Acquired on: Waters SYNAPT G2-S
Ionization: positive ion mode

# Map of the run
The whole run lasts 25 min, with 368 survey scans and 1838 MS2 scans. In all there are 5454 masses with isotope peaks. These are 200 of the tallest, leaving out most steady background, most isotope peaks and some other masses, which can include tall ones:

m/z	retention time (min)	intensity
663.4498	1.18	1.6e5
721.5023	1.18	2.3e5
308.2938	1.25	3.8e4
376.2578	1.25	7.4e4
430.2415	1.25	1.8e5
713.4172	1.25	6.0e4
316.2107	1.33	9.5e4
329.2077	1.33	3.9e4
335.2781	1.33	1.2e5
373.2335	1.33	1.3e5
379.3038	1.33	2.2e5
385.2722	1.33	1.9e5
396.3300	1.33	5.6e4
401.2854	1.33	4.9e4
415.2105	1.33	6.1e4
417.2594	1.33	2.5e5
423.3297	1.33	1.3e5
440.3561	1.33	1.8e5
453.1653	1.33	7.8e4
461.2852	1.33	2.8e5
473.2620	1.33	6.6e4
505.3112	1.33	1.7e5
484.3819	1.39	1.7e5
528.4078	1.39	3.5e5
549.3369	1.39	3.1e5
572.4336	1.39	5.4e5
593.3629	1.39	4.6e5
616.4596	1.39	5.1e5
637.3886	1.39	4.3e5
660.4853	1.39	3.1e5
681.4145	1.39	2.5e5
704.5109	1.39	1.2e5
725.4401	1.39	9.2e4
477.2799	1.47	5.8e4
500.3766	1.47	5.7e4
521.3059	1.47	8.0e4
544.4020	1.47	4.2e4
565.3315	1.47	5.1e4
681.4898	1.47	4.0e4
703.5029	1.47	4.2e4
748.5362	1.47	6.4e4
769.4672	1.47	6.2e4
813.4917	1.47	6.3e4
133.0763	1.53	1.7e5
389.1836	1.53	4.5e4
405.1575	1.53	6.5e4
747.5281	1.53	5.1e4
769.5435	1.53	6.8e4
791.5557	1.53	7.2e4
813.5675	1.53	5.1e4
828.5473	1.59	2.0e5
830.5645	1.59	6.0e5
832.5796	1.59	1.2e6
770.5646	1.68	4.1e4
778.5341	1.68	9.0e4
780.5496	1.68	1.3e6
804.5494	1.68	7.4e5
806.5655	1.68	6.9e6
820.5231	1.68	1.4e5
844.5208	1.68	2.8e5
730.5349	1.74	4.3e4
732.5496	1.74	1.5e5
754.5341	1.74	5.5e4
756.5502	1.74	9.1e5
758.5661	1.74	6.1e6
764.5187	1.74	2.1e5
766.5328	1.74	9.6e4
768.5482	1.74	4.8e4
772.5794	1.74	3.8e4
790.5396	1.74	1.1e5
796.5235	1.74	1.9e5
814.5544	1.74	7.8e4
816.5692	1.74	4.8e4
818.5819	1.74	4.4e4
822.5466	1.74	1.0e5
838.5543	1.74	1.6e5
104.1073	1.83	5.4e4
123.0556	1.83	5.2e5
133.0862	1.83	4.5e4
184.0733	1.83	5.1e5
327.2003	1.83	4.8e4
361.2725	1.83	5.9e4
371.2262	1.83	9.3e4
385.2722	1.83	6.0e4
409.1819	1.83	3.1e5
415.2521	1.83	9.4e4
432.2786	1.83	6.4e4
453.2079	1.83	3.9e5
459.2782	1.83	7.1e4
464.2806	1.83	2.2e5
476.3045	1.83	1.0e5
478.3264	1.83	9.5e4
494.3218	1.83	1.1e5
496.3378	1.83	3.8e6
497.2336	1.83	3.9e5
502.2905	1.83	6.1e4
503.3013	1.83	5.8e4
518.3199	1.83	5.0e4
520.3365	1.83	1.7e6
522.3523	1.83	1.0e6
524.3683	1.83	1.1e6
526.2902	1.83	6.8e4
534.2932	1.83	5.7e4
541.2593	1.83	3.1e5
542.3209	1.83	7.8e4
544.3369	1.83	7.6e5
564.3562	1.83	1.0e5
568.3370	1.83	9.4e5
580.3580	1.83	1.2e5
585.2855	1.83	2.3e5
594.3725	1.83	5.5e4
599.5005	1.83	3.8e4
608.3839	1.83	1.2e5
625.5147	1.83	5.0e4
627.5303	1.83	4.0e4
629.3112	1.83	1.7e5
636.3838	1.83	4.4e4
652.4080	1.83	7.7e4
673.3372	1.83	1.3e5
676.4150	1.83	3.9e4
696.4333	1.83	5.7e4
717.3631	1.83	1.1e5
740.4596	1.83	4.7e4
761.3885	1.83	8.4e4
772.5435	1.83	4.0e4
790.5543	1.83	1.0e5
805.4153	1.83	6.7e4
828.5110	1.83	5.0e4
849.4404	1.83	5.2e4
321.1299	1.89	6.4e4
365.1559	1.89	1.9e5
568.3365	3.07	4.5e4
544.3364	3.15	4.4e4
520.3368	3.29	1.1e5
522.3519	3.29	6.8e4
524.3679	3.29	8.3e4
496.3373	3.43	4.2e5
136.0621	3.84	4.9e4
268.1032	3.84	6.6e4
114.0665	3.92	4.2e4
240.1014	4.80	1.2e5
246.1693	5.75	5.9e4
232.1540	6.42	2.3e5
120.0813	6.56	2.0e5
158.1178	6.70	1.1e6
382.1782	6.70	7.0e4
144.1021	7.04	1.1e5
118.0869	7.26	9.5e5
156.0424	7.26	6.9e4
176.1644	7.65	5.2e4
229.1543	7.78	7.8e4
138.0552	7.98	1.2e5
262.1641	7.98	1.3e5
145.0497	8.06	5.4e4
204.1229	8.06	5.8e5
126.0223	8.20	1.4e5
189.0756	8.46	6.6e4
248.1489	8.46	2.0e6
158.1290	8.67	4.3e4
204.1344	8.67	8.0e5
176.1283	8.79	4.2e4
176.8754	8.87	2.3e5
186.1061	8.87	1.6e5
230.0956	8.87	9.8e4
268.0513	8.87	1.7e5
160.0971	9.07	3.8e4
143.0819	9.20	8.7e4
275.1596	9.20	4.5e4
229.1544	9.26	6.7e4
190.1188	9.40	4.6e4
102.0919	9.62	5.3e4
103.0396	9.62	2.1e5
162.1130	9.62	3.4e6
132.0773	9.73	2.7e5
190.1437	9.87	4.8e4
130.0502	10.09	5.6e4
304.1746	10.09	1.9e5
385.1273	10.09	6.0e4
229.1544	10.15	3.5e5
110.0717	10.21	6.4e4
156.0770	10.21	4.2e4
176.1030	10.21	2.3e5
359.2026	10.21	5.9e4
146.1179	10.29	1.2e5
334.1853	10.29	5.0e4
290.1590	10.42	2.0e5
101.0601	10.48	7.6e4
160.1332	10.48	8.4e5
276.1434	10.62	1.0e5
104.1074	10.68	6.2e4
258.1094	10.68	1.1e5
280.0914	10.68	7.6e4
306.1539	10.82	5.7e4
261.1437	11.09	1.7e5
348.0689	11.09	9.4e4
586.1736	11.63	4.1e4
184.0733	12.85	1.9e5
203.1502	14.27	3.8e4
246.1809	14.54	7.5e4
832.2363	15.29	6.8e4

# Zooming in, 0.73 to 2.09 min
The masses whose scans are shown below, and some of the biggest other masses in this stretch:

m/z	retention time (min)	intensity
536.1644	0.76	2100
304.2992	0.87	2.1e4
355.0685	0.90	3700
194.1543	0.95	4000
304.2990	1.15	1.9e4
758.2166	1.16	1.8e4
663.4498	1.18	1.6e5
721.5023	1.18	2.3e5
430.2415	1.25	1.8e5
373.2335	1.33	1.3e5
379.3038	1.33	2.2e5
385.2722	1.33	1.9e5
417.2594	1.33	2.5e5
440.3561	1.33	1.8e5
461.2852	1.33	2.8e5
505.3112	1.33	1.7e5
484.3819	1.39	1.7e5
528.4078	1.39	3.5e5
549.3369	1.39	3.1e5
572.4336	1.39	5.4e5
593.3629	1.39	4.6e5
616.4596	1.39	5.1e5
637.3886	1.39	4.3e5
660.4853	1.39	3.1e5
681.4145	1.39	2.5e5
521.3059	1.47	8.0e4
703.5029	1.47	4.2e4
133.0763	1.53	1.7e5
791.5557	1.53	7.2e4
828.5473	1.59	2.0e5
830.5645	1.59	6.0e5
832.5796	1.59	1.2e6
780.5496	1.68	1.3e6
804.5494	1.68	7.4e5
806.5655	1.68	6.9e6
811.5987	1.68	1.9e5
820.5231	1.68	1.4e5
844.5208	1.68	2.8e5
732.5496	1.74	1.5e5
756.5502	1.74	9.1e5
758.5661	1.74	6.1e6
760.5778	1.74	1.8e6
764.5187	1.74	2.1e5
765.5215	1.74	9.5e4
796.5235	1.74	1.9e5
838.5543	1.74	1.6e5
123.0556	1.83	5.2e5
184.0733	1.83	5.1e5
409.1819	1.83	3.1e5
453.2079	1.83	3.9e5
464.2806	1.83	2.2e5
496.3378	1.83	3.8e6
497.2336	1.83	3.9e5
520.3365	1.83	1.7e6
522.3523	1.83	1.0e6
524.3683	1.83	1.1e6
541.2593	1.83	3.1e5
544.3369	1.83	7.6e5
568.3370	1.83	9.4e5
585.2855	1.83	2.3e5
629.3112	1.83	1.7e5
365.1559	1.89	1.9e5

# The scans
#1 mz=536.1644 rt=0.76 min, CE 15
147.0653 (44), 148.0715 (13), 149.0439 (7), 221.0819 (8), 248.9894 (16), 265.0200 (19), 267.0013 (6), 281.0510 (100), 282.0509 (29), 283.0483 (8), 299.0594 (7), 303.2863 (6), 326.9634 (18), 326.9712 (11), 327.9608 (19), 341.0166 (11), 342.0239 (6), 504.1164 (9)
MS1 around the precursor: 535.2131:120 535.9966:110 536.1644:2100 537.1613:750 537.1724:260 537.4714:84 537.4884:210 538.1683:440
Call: Likely siloxane background ion. Estimated probability 0.95.

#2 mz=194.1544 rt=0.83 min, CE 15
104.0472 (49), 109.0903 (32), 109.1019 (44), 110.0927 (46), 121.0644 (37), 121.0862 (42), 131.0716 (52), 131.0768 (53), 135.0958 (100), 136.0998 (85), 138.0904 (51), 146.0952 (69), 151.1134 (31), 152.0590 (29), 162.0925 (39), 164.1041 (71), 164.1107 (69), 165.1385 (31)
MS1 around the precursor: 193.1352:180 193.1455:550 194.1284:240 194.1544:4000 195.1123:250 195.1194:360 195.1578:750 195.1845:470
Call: Ion formula probably C12H20NO+. A better scan would help confirm this. Some main peaks are unassigned, so the spectrum may be mixed.

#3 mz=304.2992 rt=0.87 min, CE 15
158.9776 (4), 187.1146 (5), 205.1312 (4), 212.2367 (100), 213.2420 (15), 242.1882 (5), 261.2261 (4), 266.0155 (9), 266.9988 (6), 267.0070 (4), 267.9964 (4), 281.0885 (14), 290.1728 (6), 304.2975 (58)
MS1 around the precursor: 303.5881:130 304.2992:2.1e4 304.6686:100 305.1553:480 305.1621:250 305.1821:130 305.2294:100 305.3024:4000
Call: Tentative formulas, best first: C21H38N+ 0.09. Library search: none.

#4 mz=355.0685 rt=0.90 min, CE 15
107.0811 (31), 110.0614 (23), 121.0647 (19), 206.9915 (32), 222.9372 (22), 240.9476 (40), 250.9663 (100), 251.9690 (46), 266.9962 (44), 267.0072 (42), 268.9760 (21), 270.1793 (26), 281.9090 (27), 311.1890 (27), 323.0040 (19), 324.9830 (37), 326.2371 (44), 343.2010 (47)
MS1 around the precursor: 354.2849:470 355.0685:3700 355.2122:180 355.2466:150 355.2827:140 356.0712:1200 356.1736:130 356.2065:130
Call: Small ions: 110.0614 C6H8NO+, 107.0811 C3H11N2O2+. Formula: undetermined. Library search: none.

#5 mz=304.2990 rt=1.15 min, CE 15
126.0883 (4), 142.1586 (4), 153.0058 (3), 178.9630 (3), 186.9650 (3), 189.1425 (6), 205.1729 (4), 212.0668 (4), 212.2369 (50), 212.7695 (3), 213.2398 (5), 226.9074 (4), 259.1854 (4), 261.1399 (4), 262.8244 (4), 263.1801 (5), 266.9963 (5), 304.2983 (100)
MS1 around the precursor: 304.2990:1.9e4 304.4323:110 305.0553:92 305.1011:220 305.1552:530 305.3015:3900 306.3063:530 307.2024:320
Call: [M]+ of C21H38N; a weak lead is Benzododecinium, CCCCCCCCCCCC[N+](C)(C)Cc1ccccc1 or something close to it. Estimated probability 0.58. Likely class: Benzene and substituted derivatives.
Peak formulas, by exact mass:
- 304.2983 C21H38N+ precursor
- 212.2369 C14H30N+
- 142.1586 C9H20N+

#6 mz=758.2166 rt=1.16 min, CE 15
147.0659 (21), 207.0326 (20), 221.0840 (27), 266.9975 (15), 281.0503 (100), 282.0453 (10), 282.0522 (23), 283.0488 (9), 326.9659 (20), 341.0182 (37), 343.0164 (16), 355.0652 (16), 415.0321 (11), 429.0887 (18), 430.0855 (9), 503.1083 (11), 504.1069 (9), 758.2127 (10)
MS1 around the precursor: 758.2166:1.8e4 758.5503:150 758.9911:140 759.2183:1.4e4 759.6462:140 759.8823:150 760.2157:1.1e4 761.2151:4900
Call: Likely siloxane background ion. Estimated probability 0.95.

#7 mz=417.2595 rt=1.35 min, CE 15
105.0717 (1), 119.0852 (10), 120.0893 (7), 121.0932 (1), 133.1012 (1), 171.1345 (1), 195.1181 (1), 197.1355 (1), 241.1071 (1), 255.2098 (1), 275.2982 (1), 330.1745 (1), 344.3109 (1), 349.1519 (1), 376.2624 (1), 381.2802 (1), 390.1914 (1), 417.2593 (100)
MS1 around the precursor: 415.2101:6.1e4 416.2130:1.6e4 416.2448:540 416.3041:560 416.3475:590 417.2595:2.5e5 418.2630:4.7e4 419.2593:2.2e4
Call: Small ions: 133.1012 C10H13+, 119.0852 C9H11+. Formula: undetermined. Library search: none.

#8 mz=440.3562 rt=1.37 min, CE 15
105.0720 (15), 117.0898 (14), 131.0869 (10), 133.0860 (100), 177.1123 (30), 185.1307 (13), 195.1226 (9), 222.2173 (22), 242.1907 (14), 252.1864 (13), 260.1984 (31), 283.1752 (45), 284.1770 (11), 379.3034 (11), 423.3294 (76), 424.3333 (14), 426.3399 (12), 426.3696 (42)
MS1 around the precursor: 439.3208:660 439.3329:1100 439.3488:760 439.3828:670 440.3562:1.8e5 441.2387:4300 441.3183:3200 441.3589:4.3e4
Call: Ion C22H50NO7+, likely [M+NH4]+ of C22H46O7; structure open. Estimated probability 0.75.
Candidates for C22H46O7 [M+NH4]+, with the chance of each:
- CCCCCCCCCCOCCOCCOCCOCCOCCOCCO: 43%
- CCCCCCC(CCC)OCCOCCOCCOCCOCCOCCO: 7%
- none of these: 50%
Peak formulas, by exact mass:
- 423.3294 C22H47O7+
- 379.3034 C20H43O6+
- 283.1752 C12H27O7+
- 242.1907 C17H24N+
- 195.1226 C8H19O5+
- 177.1123 C8H17O4+
- 133.0860 C6H13O3+
- 131.0869 C10H11+

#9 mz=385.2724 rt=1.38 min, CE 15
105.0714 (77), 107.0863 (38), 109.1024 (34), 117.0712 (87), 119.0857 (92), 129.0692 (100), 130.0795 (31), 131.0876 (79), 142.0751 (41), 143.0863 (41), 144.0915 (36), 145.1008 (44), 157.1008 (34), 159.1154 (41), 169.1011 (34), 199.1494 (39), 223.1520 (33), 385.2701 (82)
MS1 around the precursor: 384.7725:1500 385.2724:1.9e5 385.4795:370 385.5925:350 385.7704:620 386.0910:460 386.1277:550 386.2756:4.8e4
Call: Small ions: 169.1011 C13H13+, 143.0863 C11H11+, 119.0857 C9H11+, 117.0712 C9H9+, 109.1024 C8H13+, 107.0863 C8H11+. Formula: undetermined. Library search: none. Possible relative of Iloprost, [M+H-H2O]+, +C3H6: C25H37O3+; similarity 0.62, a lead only.

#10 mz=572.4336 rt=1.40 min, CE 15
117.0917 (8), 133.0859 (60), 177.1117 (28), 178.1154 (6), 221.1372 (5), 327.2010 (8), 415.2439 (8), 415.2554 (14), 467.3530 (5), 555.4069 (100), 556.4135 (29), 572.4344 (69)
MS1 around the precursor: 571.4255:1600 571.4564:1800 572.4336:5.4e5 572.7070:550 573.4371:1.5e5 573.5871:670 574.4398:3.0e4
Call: The ion is C28H62NO10+.

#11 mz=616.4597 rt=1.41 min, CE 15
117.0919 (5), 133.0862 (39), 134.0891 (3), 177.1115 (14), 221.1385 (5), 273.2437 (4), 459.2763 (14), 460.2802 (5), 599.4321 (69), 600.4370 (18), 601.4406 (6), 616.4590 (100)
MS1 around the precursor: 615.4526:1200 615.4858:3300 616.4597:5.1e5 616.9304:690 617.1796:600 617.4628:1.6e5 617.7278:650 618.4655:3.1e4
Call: Ion C30H66NO11+, likely [M+NH4]+ of C30H62O11; structure open.

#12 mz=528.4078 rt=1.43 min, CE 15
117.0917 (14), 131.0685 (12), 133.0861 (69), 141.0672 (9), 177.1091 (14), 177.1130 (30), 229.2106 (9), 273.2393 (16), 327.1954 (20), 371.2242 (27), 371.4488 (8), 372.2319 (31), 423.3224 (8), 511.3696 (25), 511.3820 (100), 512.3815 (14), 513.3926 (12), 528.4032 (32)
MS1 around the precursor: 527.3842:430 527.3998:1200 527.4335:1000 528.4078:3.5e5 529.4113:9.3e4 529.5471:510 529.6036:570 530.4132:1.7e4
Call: [M+NH4]+ of C26H54O9; probably CCCCCCCCCCOCCOCCOCCOCCOCCOCCOCCOCCO or a near isomer. Estimated probability 0.71.
Peak formulas, by exact mass:
- 512.3815 C25H54NO9+
- 511.3820 C26H55O9+
- 177.1130 C8H17O4+
- 133.0861 C6H13O3+
- 117.0917 C6H13O2+

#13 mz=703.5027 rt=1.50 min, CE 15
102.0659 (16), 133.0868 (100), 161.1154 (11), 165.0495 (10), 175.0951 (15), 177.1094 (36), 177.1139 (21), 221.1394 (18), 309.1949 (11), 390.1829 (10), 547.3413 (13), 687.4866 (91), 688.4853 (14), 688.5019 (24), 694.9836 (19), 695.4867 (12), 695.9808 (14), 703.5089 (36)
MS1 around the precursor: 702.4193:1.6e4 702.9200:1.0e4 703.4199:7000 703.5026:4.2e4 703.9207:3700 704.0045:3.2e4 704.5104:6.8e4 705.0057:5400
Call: Small ions: 133.0868 C6H13O3+, 102.0659 C3H8N3O+. Often a marker: 133.0868 (polyethylene glycol unit); isomers are possible. Formula: undetermined. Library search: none. The spectrum may be mixed.

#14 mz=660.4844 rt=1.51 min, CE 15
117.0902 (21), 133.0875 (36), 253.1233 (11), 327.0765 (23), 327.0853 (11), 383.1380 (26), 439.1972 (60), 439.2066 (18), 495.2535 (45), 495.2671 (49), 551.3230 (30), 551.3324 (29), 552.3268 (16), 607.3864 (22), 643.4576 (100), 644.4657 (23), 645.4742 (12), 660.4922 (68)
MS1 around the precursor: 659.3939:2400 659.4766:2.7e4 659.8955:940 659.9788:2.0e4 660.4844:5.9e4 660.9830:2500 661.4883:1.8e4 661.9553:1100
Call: The ion is C32H70NO12+. A better scan would help confirm this.

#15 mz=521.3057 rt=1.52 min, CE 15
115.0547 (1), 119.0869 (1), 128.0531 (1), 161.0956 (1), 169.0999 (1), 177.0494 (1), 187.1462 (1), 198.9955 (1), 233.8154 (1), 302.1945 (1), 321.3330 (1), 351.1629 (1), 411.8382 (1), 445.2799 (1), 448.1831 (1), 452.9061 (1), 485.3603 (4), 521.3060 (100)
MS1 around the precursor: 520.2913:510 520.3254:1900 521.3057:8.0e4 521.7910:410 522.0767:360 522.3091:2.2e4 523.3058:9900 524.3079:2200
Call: Small ions: 115.0547 C9H7+. Formula: undetermined. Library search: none.

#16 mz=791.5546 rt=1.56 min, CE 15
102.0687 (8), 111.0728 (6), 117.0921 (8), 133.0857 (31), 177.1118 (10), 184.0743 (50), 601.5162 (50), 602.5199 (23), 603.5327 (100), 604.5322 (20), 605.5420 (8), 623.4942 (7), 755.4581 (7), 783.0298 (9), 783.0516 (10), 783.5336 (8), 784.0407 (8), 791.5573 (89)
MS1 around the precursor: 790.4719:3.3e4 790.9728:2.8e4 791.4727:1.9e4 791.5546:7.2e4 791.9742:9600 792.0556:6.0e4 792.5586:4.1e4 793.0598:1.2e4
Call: Small ions: 117.0921 C6H13O2+. Formula: undetermined. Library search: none. The spectrum may be mixed.

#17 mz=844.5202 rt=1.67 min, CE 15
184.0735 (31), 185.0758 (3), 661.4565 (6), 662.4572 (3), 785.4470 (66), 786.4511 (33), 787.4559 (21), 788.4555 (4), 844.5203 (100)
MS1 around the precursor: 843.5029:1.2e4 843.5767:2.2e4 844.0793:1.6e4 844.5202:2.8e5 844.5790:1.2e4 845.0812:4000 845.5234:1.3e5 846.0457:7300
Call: Ion formula probably C46H80KNO8P+. This ion alone may not settle the call. Estimated probability 0.60.
Peak formulas, by exact mass:
- 844.5203 C46H80KNO8P+ precursor
- 787.4559 C42H71KNO8P+•
- 786.4511 C42H70KNO8P+

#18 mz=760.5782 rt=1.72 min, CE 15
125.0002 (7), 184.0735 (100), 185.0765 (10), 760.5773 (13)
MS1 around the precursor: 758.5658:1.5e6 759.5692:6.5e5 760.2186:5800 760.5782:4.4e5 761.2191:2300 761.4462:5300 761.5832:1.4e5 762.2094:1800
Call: Ion C42H83NO8P+, likely [M+H]+ of C42H82NO8P; structure open. Estimated probability 0.88. Likely class: Glycerophospholipids. A better scan would help confirm this.
Peak formulas, by exact mass:
- 184.0735 C5H15NO4P+
- 125.0002 C2H6O4P+

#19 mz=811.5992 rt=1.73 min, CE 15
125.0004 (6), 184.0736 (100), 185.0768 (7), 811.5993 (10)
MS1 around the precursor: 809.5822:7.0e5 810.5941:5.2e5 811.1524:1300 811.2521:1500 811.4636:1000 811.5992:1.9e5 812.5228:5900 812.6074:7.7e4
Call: [M+H]+ of PC 38:4, C46H84NO8P. What was isolated is the M+1 isotope of that ion. Estimated probability 0.90.

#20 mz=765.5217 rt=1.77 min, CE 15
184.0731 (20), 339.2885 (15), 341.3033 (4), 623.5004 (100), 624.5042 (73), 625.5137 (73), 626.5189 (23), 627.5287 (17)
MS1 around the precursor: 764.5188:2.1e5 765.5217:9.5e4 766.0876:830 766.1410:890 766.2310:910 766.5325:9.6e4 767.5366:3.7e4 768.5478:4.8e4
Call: The ion is C43H75NO8P+. Estimated probability 0.96. Likely class: Glycerophospholipids. What was isolated is the M+1 isotope of that ion.

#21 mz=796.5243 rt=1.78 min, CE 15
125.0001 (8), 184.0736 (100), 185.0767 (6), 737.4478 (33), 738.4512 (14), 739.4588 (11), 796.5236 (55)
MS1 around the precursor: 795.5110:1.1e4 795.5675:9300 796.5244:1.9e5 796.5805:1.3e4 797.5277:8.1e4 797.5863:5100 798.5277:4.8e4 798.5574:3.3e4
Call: Likely the lipid PC 34:2 (C42H80NO8P, [M+K]+). This ion alone may not settle the call. Estimated probability 0.73.
Peak formulas, by exact mass:
- 796.5236 C42H80KNO8P+ precursor
- 739.4588 C38H71KNO8P+•
- 737.4478 C39H71KO8P+

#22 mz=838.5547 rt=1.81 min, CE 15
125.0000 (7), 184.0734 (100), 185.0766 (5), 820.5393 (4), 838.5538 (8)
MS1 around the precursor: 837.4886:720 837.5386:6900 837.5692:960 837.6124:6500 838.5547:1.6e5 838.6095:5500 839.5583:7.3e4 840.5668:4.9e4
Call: Ion C46H81NO10P+, likely [M+H]+ of C46H80NO10P; structure open. Estimated probability 0.88.
Peak formulas, by exact mass:
- 838.5538 C46H81NO10P+ precursor
- 184.0734 C5H15NO4P+
- 125.0000 C2H6O4P+

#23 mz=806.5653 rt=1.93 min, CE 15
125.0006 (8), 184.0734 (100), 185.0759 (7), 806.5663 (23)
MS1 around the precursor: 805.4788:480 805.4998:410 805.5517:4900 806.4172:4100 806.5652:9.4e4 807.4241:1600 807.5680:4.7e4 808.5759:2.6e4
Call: [M+H]+ of PC 38:6, C46H80NO8P (rule-based lipid annotation). Only the total of carbons and double bonds is known.
Peak formulas, by exact mass:
- 806.5663 C46H81NO8P+ precursor
- 184.0734 C5H15NO4P+
- 125.0006 C2H6O4P+

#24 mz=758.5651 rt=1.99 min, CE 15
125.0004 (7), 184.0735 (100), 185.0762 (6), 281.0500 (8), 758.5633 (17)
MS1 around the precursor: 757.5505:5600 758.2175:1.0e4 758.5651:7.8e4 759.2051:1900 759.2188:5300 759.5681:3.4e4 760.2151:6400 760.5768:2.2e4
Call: This mass peaks at the same time as that of scan 21, and the two masses fit one molecule, C42H80NO8P, as [M+K]+ there and [M+H]+ here. Fragments are those of a phosphatidylcholine. Mass fits PC 34:2, C42H80NO8P, as [M+H]+.
Peak formulas, by exact mass:
- 758.5633 C42H81NO8P+ precursor
- 184.0735 C5H15NO4P+
- 125.0004 C2H6O4P+

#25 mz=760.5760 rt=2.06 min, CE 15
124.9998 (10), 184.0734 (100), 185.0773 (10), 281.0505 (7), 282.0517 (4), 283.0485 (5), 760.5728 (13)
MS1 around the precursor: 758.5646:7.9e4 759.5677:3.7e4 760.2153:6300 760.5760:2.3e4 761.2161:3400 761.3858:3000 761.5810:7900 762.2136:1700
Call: Likely the lipid PC 34:2 (C42H80NO8P, [M+H]+). What was isolated is the M+2 isotope of that ion. Estimated probability 0.78.

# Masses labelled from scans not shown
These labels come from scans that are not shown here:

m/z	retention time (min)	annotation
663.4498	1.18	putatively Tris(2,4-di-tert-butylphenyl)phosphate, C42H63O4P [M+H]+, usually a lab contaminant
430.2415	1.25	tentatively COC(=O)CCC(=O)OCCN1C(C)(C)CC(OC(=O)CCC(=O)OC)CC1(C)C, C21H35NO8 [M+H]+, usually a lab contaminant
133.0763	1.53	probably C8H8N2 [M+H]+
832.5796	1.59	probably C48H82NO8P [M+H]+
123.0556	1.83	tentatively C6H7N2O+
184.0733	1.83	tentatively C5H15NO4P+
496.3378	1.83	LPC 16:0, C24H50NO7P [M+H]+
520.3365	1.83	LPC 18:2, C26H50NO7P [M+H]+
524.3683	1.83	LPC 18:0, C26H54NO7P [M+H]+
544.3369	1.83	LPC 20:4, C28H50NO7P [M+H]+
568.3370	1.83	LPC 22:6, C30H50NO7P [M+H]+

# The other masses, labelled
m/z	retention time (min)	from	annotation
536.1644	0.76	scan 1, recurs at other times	probably a siloxane background ion (perhaps background, or a peak's tail)
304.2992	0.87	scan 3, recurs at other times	not assigned (perhaps background, or a peak's tail)
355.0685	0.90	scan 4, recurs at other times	not assigned (perhaps background, or a peak's tail)
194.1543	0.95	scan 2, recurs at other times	tentatively C12H20NO+ (the spectrum may be mixed) (perhaps background, or a peak's tail)
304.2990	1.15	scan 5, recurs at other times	tentatively Benzododecinium or an isomer, C21H38N [M]+, usually a lab contaminant (perhaps background, or a peak's tail)
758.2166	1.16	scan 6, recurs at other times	probably a siloxane background ion (perhaps background, or a peak's tail)
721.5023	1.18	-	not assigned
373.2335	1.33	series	probably an ethoxylated polymer, one of a series 44.026 Da apart in neutral mass
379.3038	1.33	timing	probably an in-source fragment of the molecule that gives 440.3561 (C22H46O7), in a PEG-type series, so probably a contaminant
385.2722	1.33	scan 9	not assigned
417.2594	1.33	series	probably an ethoxylated polymer, one of a series 44.026 Da apart in neutral mass
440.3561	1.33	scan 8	probably C22H46O7 [M+NH4]+, in a PEG-type series, so probably a contaminant
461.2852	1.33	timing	probably [M+K]+ of the molecule that gives 440.3561 (C22H46O7), in a PEG-type series, so probably a contaminant
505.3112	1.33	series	probably an ethoxylated polymer, one of a series 44.026 Da apart in neutral mass
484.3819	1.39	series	probably an ethoxylated polymer, one of a series 44.026 Da apart in neutral mass
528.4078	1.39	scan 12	likely CCCCCCCCCCOCCOCCOCCOCCOCCOCCOCCOCCO or an isomer, C26H54O9 [M+NH4]+, usually a lab contaminant
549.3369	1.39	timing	probably [M+K]+ of the molecule that gives 528.4078 (likely CCCCCCCCCCOCCOCCOCCOCCOCCOCCOCCOCCO or an isomer), usually a lab contaminant
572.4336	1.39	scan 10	probably C28H62NO10+, in a PEG-type series, so probably a contaminant
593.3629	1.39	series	probably an ethoxylated polymer, one of a series 44.026 Da apart in neutral mass
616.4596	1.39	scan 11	probably C30H62O11 [M+NH4]+, in a PEG-type series, so probably a contaminant
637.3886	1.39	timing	probably [M+K]+ of the molecule that gives 616.4596 (C30H62O11), in a PEG-type series, so probably a contaminant
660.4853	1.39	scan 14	probably C32H70NO12+, in a PEG-type series, so probably a contaminant
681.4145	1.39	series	probably an ethoxylated polymer, one of a series 44.026 Da apart in neutral mass
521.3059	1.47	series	probably an ethoxylated polymer, one of a series 44.026 Da apart in neutral mass
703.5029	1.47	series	probably an ethoxylated polymer, one of a series 44.026 Da apart in neutral mass
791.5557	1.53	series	probably an ethoxylated polymer, one of a series 44.026 Da apart in neutral mass
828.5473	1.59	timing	probably [M+Na]+ of the molecule that gives 806.5655 (PC 38:6)
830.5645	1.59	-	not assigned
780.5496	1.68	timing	probably [M+Na]+ of the molecule that gives 758.5661 (PC 34:2)
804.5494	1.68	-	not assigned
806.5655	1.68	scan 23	PC 38:6, C46H80NO8P [M+H]+
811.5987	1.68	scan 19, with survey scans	probably an isotope peak of 810.5938
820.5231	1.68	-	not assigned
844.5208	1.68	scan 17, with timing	probably [M+K]+ of the molecule that gives 806.5655 (PC 38:6)
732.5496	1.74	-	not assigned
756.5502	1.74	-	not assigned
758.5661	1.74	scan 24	PC 34:2, C42H80NO8P [M+H]+
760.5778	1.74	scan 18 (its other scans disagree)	probably C42H82NO8P [M+H]+
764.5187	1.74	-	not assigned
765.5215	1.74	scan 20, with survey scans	probably an isotope peak of 764.5187
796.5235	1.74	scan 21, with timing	probably [M+K]+ of the molecule that gives 758.5661 (PC 34:2)
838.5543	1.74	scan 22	probably C46H80NO10P [M+H]+
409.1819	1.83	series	probably an ethoxylated polymer, one of a series 44.026 Da apart in neutral mass
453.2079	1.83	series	probably an ethoxylated polymer, one of a series 44.026 Da apart in neutral mass
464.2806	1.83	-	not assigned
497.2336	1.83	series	probably an ethoxylated polymer, one of a series 44.026 Da apart in neutral mass
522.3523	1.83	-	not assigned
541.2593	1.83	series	probably an ethoxylated polymer, one of a series 44.026 Da apart in neutral mass
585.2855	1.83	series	probably an ethoxylated polymer, one of a series 44.026 Da apart in neutral mass
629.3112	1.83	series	probably an ethoxylated polymer, one of a series 44.026 Da apart in neutral mass
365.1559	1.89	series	probably an ethoxylated polymer, one of a series 44.026 Da apart in neutral mass

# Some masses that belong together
- At 1.33 min, 3 masses probably come from one molecule, C22H46O7, in a PEG-type series, so probably a contaminant: 440.3561 [M+NH4]+, 461.2852 [M+K]+ and 379.3038 fragment.
- At 1.39 min, 2 masses probably come from one molecule, likely CCCCCCCCCCOCCOCCOCCOCCOCCOCCOCCOCCO or an isomer (C26H54O9), usually a lab contaminant: 528.4078 [M+NH4]+ and 549.3369 [M+K]+.
- At 1.39 min, 2 masses probably come from one molecule, C30H62O11, in a PEG-type series, so probably a contaminant: 616.4596 [M+NH4]+ and 637.3886 [M+K]+.
- At 1.68 min, 3 masses probably come from one molecule, PC 38:6 (C46H80NO8P): 806.5655 [M+H]+, 828.5473 [M+Na]+ and 844.5208 [M+K]+.
- At 1.74 min, 3 masses probably come from one molecule, PC 34:2 (C42H80NO8P): 758.5661 [M+H]+, 780.5496 [M+Na]+ and 796.5235 [M+K]+.